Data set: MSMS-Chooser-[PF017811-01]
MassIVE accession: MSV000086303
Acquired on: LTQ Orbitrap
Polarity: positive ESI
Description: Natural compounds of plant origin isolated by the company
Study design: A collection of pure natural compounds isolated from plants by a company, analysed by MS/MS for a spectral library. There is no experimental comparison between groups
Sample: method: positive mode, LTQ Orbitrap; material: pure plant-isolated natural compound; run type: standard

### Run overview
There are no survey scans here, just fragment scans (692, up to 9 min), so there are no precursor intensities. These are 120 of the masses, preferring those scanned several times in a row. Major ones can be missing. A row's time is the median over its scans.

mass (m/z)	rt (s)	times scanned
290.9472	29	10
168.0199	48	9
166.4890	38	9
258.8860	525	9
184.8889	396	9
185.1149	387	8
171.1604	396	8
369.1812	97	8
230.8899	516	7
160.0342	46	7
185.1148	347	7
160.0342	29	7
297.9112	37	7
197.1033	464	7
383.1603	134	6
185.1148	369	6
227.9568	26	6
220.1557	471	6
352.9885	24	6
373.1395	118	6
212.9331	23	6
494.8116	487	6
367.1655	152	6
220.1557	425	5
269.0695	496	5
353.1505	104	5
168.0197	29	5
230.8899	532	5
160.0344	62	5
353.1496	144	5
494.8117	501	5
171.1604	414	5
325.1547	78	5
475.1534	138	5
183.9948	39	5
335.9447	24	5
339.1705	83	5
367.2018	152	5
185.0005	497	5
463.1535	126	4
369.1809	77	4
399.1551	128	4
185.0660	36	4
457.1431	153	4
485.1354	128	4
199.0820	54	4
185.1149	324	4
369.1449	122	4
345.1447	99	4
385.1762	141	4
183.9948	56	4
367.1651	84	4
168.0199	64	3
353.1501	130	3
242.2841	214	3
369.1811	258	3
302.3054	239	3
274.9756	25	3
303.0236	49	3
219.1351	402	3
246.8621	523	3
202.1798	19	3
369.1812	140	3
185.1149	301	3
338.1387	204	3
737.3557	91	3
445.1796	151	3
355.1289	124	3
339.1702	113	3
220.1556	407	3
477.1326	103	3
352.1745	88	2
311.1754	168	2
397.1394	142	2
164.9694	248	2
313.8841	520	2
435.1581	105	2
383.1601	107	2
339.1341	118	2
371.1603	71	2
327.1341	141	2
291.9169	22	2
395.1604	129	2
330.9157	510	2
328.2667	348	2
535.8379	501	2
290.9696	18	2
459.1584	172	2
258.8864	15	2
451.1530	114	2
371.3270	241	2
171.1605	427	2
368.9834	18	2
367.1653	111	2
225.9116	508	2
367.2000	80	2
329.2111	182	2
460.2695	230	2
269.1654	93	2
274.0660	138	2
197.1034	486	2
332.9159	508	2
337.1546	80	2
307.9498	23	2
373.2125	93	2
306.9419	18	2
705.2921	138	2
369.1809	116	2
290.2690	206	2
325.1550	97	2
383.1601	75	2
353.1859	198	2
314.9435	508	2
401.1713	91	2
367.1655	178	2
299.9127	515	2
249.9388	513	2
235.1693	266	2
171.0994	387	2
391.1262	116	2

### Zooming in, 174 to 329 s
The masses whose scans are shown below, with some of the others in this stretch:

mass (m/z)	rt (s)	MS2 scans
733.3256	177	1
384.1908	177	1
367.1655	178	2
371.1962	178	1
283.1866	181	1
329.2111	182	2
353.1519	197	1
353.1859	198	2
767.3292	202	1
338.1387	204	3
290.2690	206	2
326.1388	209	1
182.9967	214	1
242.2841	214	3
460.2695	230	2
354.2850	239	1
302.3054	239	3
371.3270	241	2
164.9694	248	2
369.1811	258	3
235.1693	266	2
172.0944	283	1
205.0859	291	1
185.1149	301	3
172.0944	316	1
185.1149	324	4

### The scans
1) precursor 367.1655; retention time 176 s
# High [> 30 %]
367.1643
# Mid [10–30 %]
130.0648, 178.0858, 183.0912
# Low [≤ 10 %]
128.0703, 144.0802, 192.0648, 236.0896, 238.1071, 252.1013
Likely formula C21H22N2O4 ([M+H]+, ion C21H23N2O4+). Estimated probability 0.96.
Peak formulas, by exact mass:
  128.0703 = C6H10NO2+
  130.0648 = C9H8N+
  144.0802 = C10H10N+
  178.0858 = C10H12NO2+ (C11H11NO2 lost)
  183.0912 = C12H11N2+ (C9H12O4 lost)
  192.0648 = C10H10NO3+ (C11H13NO lost)
  238.1071 = C12H16NO4+ (C9H7N lost)
  252.1013 = C16H14NO2+ (C5H9NO2 lost)
  367.1643 = C21H23N2O4+ (precursor)

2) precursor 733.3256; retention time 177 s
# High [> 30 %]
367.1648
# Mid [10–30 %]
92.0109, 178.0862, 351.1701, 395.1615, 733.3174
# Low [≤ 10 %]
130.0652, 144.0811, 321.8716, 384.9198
Comes out with scan 1, and the two masses fit one molecule, C21H22N2O4, as [M+H]+ there and [2M+H]+ here. From this scan alone: Possibly a dimer of the ion at 367.1648. Fragments with one fitting formula: 144.0811 C10H10N+, 130.0652 C9H8N+.

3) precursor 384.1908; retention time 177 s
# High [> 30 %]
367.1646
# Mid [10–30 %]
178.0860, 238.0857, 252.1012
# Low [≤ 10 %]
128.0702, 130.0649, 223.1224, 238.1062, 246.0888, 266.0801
Elutes with scan 1, and the two masses fit one molecule, C21H22N2O4, as [M+H]+ there and [M+NH4]+ here. Without that clue: Precursor loses NH3 to 367.1646. Tentative formulas, best first: C21H26N3O4+, score 0.84. Assuming C21H26N3O4+: peaks explained: 367.1646 C21H23N2O4+, 266.0801 C16H12NO3+, 252.1012 C16H14NO2+, 238.1062 C12H16NO4+, 238.0857 C15H12NO2+, 223.1224 C15H15N2+, 178.0860 C10H12NO2+, 130.0649 C9H8N+, 128.0702 C6H10NO2+.

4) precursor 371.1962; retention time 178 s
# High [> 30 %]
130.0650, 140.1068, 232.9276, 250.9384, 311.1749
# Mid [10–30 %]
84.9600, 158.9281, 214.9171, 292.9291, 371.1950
Best ion formula, uncertain: C21H27N2O4+. Estimated probability 0.55.
Peak formulas, by exact mass:
  130.0650 = C9H8N+
  140.1068 = C8H14NO+
  311.1749 = C19H23N2O2+ (C2H4O2 lost)
  371.1950 = C21H27N2O4+ (precursor)

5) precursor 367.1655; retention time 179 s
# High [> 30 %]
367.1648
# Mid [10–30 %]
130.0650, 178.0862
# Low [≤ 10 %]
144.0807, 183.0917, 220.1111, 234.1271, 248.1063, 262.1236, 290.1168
Likely formula C21H22N2O4 ([M+H]+, ion C21H23N2O4+). Estimated probability 0.94.
Peak formulas, by exact mass:
  130.0650 = C9H8N+
  144.0807 = C10H10N+
  178.0862 = C10H12NO2+ (C11H11NO2 lost)
  183.0917 = C12H11N2+ (C9H12O4 lost)
  220.1111 = C16H14N+ (C5H9NO4 lost)
  234.1271 = C17H16N+ (C4H7NO4 lost)
  248.1063 = C17H14NO+ (C4H9NO3 lost)
  262.1236 = C18H16NO+ (C3H7NO3 lost)
  290.1168 = C19H16NO2+ (C2H7NO2 lost)
  367.1648 = C21H23N2O4+ (precursor)

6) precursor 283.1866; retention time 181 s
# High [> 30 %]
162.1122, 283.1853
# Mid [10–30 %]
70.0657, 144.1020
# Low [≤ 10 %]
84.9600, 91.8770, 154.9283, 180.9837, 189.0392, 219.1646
[M+H]+ of C11H26N2O6; a weak lead is Bis-tris propane, OCC(CO)(CO)NCCCNC(CO)(CO)CO or something close to it. Estimated probability 0.50. Likely class: Organonitrogen compounds.
Chance of each structure for C11H26N2O6 [M+H]+:
  Bis-tris propane, OCC(CO)(CO)NCCCNC(CO)(CO)CO (0.40)
  something else (0.60)
Peak formulas, by exact mass:
  70.0657 = C4H8N+
  144.1020 = C7H14NO2+
  162.1122 = C7H16NO3+ (C4H11NO3 lost)
  283.1853 = C11H27N2O6+ (precursor)

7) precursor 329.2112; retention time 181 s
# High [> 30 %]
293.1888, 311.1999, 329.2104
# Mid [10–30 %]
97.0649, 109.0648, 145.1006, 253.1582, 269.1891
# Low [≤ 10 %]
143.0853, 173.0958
Composition C21H29O3+; not identified further. Estimated probability 0.99. Likely class: Steroids and steroid derivatives.
Peak formulas, by exact mass:
  97.0649 = C6H9O+
  109.0648 = C7H9O+
  143.0853 = C11H11+ (C10H18O3 lost)
  145.1006 = C11H13+ (C10H16O3 lost)
  173.0958 = C12H13O+ (C9H16O2 lost)
  253.1582 = C18H21O+ (C3H8O2 lost)
  269.1891 = C19H25O+ (C2H4O2 lost)
  293.1888 = C21H25O+ (2 H2O lost)
  311.1999 = C21H27O2+ (H2O lost)
  329.2104 = C21H29O3+ (precursor)

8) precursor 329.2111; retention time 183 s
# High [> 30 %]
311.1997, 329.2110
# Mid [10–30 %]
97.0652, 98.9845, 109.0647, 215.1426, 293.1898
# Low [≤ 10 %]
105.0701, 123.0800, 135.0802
Composition C21H29O3+; not identified further. Estimated probability 0.99. Likely class: Steroids and steroid derivatives.
Peak formulas, by exact mass:
  97.0652 = C6H9O+
  105.0701 = C8H9+
  109.0647 = C7H9O+
  123.0800 = C8H11O+
  135.0802 = C9H11O+ (C12H18O2 lost)
  215.1426 = C15H19O+ (C6H10O2 lost)
  293.1898 = C21H25O+ (2 H2O lost)
  311.1997 = C21H27O2+ (H2O lost)
  329.2110 = C21H29O3+ (precursor)

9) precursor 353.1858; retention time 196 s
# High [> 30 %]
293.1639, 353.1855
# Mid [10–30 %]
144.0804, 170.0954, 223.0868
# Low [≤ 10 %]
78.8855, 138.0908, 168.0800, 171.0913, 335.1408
[M+H]+ of C21H24N2O3; a weak lead is 3-oxo-coronaridine, CCC1CC2CC3(C(=O)OC)c4[nH]c5ccccc5c4CCN(C2=O)C13 or something close to it. Estimated probability 0.50.
Chance of each structure for C21H24N2O3 [M+H]+:
  3-oxo-coronaridine, CCC1CC2CC3(C(=O)OC)c4[nH]c5ccccc5c4CCN(C2=O)C13 (0.39)
  C=C(CC)CC1CC2(C(=O)OC)c3[nH]c4ccccc4c3CCN2C1=O (0.06)
  something else (0.55)
Peak formulas, by exact mass:
  138.0908 = C8H12NO+
  144.0804 = C10H10N+
  168.0800 = C12H10N+ (C9H15NO3 lost)
  170.0954 = C12H12N+ (C9H13NO3 lost)
  171.0913 = C11H11N2+ (C10H14O3 lost)
  223.0868 = C14H11N2O+ (C7H14O2 lost)
  293.1639 = C19H21N2O+ (C2H4O2 lost)
  353.1855 = C21H25N2O3+ (precursor)

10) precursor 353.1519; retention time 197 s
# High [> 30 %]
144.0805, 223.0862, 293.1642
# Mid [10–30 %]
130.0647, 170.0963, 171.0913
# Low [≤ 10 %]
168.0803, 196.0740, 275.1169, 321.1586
Fragments with one fitting formula: 171.0913 C11H11N2+, 170.0963 C12H12N+, 144.0805 C10H10N+, 130.0647 C9H8N+.

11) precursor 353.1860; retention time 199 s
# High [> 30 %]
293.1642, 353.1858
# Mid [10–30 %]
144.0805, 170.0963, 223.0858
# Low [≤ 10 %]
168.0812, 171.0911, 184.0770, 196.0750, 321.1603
[M+H]+ of C21H24N2O3; a weak lead is 3-oxo-coronaridine, CCC1CC2CC3(C(=O)OC)c4[nH]c5ccccc5c4CCN(C2=O)C13 or something close to it. Estimated probability 0.50.
Chance of each structure for C21H24N2O3 [M+H]+:
  3-oxo-coronaridine, CCC1CC2CC3(C(=O)OC)c4[nH]c5ccccc5c4CCN(C2=O)C13 (0.39)
  C=C(CC)CC1CC2(C(=O)OC)c3[nH]c4ccccc4c3CCN2C1=O (0.06)
  something else (0.55)
Peak formulas, by exact mass:
  144.0805 = C10H10N+
  168.0812 = C12H10N+ (C9H15NO3 lost)
  170.0963 = C12H12N+ (C9H13NO3 lost)
  171.0911 = C11H11N2+ (C10H14O3 lost)
  196.0750 = C13H10NO+ (C8H15NO2 lost)
  223.0858 = C14H11N2O+ (C7H14O2 lost)
  293.1642 = C19H21N2O+ (C2H4O2 lost)
  321.1603 = C20H21N2O2+ (CH4O lost)
  353.1858 = C21H25N2O3+ (precursor)

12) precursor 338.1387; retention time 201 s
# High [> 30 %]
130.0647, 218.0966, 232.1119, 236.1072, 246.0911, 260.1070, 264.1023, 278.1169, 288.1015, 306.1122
Composition C20H20NO4+; not identified further. Estimated probability 1.00.
Peak formulas, by exact mass:
  130.0647 = C9H8N+
  218.0966 = C16H12N+ (C4H8O4 lost)
  232.1119 = C17H14N+ (C3H6O4 lost)
  236.1072 = C16H14NO+ (C4H6O3 lost)
  246.0911 = C17H12NO+ (C3H8O3 lost)
  260.1070 = C18H14NO+ (C2H6O3 lost)
  264.1023 = C17H14NO2+ (C3H6O2 lost)
  278.1169 = C18H16NO2+ (C2H4O2 lost)
  288.1015 = C19H14NO2+
  306.1122 = C19H16NO3+ (CH4O lost)

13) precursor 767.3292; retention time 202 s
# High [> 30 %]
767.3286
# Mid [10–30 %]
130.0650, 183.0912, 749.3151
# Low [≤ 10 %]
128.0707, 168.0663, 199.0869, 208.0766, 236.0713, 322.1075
Fragments with one fitting formula: 168.0663 C8H10NO3+, 130.0650 C9H8N+, 128.0707 C6H10NO2+. Possible markers: 130.0650 (indole methylene).

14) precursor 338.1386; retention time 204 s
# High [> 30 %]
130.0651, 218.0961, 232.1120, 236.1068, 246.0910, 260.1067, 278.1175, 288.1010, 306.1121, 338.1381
Composition C20H20NO4+; not identified further. Estimated probability 1.00.
Peak formulas, by exact mass:
  130.0651 = C9H8N+
  218.0961 = C16H12N+ (C4H8O4 lost)
  232.1120 = C17H14N+ (C3H6O4 lost)
  236.1068 = C16H14NO+ (C4H6O3 lost)
  246.0910 = C17H12NO+ (C3H8O3 lost)
  260.1067 = C18H14NO+ (C2H6O3 lost)
  278.1175 = C18H16NO2+ (C2H4O2 lost)
  288.1010 = C19H14NO2+
  306.1121 = C19H16NO3+ (CH4O lost)
  338.1381 = C20H20NO4+ (precursor)

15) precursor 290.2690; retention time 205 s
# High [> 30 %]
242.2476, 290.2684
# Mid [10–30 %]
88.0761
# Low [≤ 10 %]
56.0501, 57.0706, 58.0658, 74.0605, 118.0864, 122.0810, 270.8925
Likely formula C16H35NO3 ([M+H]+, ion C16H36NO3+). Estimated probability 0.89. Likely class: Organonitrogen compounds.
Chance of each structure for C16H35NO3 [M+H]+:
  N,N-bis(2-hydroxyethyl)dodecan-1-amine oxide, CCCCCCCCCCCC[N+]([O-])(CCO)CCO (0.49)
  something else (0.51)
Peak formulas, by exact mass:
  56.0501 = C3H6N+
  57.0706 = C4H9+
  58.0658 = C3H8N+
  74.0605 = C3H8NO+
  88.0761 = C4H10NO+
  118.0864 = C5H12NO2+ (C11H24O lost)
  122.0810 = C4H12NO3+ (C12H24 lost)
  242.2476 = C15H32NO+ (CH4O2 lost)
  290.2684 = C16H36NO3+ (precursor)

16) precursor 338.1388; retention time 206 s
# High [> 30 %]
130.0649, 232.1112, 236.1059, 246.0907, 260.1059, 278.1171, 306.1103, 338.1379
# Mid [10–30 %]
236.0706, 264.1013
Composition C20H20NO4+; not identified further. Estimated probability 1.00.
Peak formulas, by exact mass:
  130.0649 = C9H8N+
  232.1112 = C17H14N+ (C3H6O4 lost)
  236.0706 = C15H10NO2+ (C5H10O2 lost)
  236.1059 = C16H14NO+ (C4H6O3 lost)
  246.0907 = C17H12NO+ (C3H8O3 lost)
  260.1059 = C18H14NO+ (C2H6O3 lost)
  264.1013 = C17H14NO2+ (C3H6O2 lost)
  278.1171 = C18H16NO2+ (C2H4O2 lost)
  338.1379 = C20H20NO4+ (precursor)

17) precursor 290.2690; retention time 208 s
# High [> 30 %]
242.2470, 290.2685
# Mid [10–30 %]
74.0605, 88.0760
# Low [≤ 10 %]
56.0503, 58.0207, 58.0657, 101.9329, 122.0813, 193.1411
Likely formula C16H35NO3 ([M+H]+, ion C16H36NO3+). Estimated probability 0.86. Likely class: Organonitrogen compounds.
Chance of each structure for C16H35NO3 [M+H]+:
  N,N-bis(2-hydroxyethyl)dodecan-1-amine oxide, CCCCCCCCCCCC[N+]([O-])(CCO)CCO (0.49)
  something else (0.51)
Peak formulas, by exact mass:
  56.0503 = C3H6N+
  58.0657 = C3H8N+
  74.0605 = C3H8NO+
  88.0760 = C4H10NO+
  122.0813 = C4H12NO3+ (C12H24 lost)
  242.2470 = C15H32NO+ (CH4O2 lost)
  290.2685 = C16H36NO3+ (precursor)

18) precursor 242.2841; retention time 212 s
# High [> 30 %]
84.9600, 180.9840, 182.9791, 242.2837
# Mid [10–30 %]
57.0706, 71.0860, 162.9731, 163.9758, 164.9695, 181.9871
Composition C16H36N+; not identified further. Some main peaks are unassigned, so the spectrum may be mixed.

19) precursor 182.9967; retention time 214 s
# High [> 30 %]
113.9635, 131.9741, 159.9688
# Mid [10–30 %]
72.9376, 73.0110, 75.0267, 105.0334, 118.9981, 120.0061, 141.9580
Likely iron adduct ion: FeC4H7N4O+. Estimated probability 0.77.

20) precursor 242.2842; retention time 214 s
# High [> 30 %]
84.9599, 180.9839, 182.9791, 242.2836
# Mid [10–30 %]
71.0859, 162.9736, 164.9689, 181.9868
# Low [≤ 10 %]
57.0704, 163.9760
Composition C16H36N+; not identified further. Some main peaks are unassigned, so the spectrum may be mixed.

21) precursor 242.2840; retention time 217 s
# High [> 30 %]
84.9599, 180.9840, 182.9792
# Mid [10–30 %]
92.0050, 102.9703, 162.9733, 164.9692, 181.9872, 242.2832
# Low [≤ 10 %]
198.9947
Composition C16H36N+; not identified further. Some main peaks are unassigned, so the spectrum may be mixed.

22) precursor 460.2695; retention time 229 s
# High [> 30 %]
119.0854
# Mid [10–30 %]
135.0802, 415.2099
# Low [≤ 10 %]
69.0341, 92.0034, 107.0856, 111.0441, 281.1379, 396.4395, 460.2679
Precursor loses C2H7N to 415.2099. Tentative formulas, best first: C26H38NO6+, score 0.82. Assuming C26H38NO6+: assigned product ions: 415.2099 C24H31O6+, 281.1379 C15H21O5+, 135.0802 C9H11O+, 119.0854 C9H11+, 107.0856 C8H11+, 69.0341 C4H5O+.

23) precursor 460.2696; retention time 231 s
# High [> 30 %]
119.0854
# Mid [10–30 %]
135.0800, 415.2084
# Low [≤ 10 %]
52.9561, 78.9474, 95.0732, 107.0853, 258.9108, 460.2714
Fragments with one fitting formula: 119.0854 C9H11+, 107.0853 C8H11+.

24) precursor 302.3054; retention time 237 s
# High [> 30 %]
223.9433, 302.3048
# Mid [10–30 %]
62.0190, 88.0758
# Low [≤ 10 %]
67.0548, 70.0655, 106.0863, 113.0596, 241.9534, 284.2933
Composition C18H40NO2+; not identified further.

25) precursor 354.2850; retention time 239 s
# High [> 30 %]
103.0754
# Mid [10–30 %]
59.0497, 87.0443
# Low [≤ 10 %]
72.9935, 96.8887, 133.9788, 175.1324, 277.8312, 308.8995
Likely formula C17H36O6 ([M+NH4]+, ion C17H40NO6+). Estimated probability 0.92. Likely class: Organooxygen compounds.
Chance of each structure for C17H36O6 [M+NH4]+:
  CCCCOCCOCCOCOCCOCCOCCCC (0.42)
  something else (0.58)
Peak formulas, by exact mass:
  59.0497 = C3H7O+
  87.0443 = C4H7O2+
  103.0754 = C5H11O2+
  175.1324 = C9H19O3+

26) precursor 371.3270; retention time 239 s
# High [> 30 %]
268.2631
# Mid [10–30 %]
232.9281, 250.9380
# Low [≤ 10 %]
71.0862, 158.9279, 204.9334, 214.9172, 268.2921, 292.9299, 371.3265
Composition C21H43N2O3+; not identified further. Estimated probability 0.91.
Peak formulas, by exact mass:
  71.0862 = C5H11+
  268.2631 = C17H34NO+ (C4H9NO2 lost)
  371.3265 = C21H43N2O3+ (precursor)

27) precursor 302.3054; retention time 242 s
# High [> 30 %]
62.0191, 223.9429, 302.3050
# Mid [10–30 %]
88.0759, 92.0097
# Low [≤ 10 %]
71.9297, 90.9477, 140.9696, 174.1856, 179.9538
Composition C18H40NO2+; not identified further. Some main peaks are unassigned, so the spectrum may be mixed.

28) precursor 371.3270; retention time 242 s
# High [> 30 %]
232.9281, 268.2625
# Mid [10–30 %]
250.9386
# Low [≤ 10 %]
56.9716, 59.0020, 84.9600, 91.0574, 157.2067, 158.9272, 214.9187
Best ion formula, uncertain: C21H43N2O3+. Estimated probability 0.76.
Peak formulas, by exact mass:
  268.2625 = C17H34NO+ (C4H9NO2 lost)

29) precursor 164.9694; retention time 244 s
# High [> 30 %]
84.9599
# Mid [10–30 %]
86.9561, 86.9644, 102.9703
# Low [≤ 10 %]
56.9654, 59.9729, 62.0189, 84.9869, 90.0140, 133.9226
Reads as inorganic or metal-containing ion. Estimated probability 0.80.

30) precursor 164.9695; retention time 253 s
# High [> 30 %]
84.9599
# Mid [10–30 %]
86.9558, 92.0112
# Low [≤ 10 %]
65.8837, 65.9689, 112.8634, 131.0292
Reads as inorganic or metal-containing ion. Estimated probability 0.65.

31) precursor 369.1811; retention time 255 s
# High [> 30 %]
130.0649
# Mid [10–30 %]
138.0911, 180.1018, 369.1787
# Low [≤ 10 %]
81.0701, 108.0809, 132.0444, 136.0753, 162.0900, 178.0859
Likely formula C21H24N2O4 ([M+H]+, ion C21H25N2O4+). Estimated probability 0.94.
Peak formulas, by exact mass:
  81.0701 = C6H9+
  108.0809 = C7H10N+
  130.0649 = C9H8N+
  132.0444 = C8H6NO+
  136.0753 = C8H10NO+
  138.0911 = C8H12NO+
  178.0859 = C10H12NO2+ (C11H13NO2 lost)
  180.1018 = C10H14NO2+ (C11H11NO2 lost)
  369.1787 = C21H25N2O4+ (precursor)

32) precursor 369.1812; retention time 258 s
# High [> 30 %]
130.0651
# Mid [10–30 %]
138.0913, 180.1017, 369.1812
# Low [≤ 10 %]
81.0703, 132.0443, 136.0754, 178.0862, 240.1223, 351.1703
Likely formula C21H24N2O4 ([M+H]+, ion C21H25N2O4+). Estimated probability 0.93.
Peak formulas, by exact mass:
  81.0703 = C6H9+
  130.0651 = C9H8N+
  132.0443 = C8H6NO+
  136.0754 = C8H10NO+
  138.0913 = C8H12NO+
  178.0862 = C10H12NO2+ (C11H13NO2 lost)
  180.1017 = C10H14NO2+ (C11H11NO2 lost)
  240.1223 = C12H18NO4+ (C9H7N lost)
  351.1703 = C21H23N2O3+ (H2O lost)
  369.1812 = C21H25N2O4+ (precursor)

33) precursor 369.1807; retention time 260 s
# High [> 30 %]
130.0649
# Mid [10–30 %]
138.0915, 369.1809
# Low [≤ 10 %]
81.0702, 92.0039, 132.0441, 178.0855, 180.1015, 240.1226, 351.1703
Likely formula C21H24N2O4 ([M+H]+, ion C21H25N2O4+). Estimated probability 0.94.
Peak formulas, by exact mass:
  81.0702 = C6H9+
  130.0649 = C9H8N+
  132.0441 = C8H6NO+
  138.0915 = C8H12NO+
  178.0855 = C10H12NO2+ (C11H13NO2 lost)
  180.1015 = C10H14NO2+ (C11H11NO2 lost)
  240.1226 = C12H18NO4+ (C9H7N lost)
  351.1703 = C21H23N2O3+ (H2O lost)
  369.1809 = C21H25N2O4+ (precursor)

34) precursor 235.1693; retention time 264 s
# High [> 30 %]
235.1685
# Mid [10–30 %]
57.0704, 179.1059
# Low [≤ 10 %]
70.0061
Likely formula C15H22O2 ([M+H]+, ion C15H23O2+). Estimated probability 0.80.
Chance of each structure for C15H22O2 [M+H]+:
  3,5-Ditert-butyl-4-hydroxybenzaldehyde, CC(C)(C)c1cc(C=O)cc(C(C)(C)C)c1O (0.32)
  3,5-Di-tert-butylsalicylaldehyde, CC(C)(C)c1cc(C=O)c(O)c(C(C)(C)C)c1 (0.11)
  something else (0.57)
Peak formulas, by exact mass:
  57.0704 = C4H9+ (C11H14O2 lost)
  179.1059 = C11H15O2+ (C4H8 lost)
  235.1685 = C15H23O2+ (precursor)

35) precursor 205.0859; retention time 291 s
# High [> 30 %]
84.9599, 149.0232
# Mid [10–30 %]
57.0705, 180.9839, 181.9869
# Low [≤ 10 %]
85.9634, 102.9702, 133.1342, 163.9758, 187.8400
Composition C12H13O3+; not identified further. Estimated probability 0.93.
Chance of each structure for C12H14O4 [M+H-H2O]+:
  Monobutyl phthalate, CCCCOC(=O)c1ccccc1C(=O)O (0.13)
  something else (0.87)
Peak formulas, by exact mass:
  57.0705 = C4H9+ (C8H4O3 lost)
  149.0232 = C8H5O3+ (C4H8 lost)

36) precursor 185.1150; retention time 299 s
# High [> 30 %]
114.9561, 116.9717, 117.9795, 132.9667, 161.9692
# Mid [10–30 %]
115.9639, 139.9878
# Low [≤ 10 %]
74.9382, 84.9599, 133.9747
Reads as inorganic or metal-containing ion. Estimated probability 0.80.

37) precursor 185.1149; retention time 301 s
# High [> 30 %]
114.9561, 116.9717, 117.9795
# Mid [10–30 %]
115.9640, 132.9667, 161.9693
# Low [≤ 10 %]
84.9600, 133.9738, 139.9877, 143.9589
Reads as inorganic or metal-containing ion. Estimated probability 0.80.

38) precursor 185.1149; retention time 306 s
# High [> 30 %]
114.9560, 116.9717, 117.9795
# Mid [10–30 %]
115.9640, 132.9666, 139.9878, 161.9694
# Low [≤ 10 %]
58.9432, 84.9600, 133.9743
Reads as inorganic or metal-containing ion. Estimated probability 0.80.

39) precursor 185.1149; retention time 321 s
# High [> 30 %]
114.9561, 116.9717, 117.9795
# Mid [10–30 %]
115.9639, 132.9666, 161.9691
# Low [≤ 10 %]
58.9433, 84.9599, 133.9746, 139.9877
Reads as inorganic or metal-containing ion. Estimated probability 0.80.

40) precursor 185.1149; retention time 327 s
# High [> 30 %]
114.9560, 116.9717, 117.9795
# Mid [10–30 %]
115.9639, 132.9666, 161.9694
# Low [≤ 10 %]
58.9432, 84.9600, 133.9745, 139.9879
Reads as inorganic or metal-containing ion. Estimated probability 0.80.

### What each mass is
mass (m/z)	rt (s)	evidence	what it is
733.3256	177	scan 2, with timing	probably [2M+H]+ of the molecule that gives 367.1655 (C21H22N2O4)
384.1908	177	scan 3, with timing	probably [M+NH4]+ of the molecule that gives 367.1655 (C21H22N2O4)
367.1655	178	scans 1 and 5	probably C21H22N2O4 [M+H]+
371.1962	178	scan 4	tentatively C21H27N2O4+
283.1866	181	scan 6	tentatively Bis-tris propane or an isomer, C11H26N2O6 [M+H]+, usually a lab contaminant
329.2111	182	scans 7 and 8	C21H29O3+
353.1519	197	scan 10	unknown
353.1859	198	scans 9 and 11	tentatively 3-oxo-coronaridine or an isomer, C21H24N2O3 [M+H]+
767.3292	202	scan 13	unknown
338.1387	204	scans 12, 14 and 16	C20H20NO4+
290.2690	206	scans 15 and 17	probably C16H35NO3 [M+H]+
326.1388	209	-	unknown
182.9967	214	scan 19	probably an iron adduct ion
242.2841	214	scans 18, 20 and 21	probably C16H36N+ (the spectrum may be mixed)
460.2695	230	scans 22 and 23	unknown
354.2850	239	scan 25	probably C17H36O6 [M+NH4]+
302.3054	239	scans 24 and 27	probably C18H40NO2+
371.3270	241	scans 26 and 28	C21H43N2O3+
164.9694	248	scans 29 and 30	probably an inorganic or metal-containing ion
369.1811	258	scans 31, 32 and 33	probably C21H24N2O4 [M+H]+
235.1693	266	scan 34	probably C15H22O2 [M+H]+
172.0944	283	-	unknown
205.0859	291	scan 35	C12H13O3+
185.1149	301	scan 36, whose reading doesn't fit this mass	unknown
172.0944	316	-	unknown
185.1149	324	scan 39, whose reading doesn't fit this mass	unknown

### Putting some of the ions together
- At 178 s, 3 masses probably come from one molecule, C21H22N2O4: 367.1655 [M+H]+, 384.1908 [M+NH4]+ and 733.3256 [2M+H]+.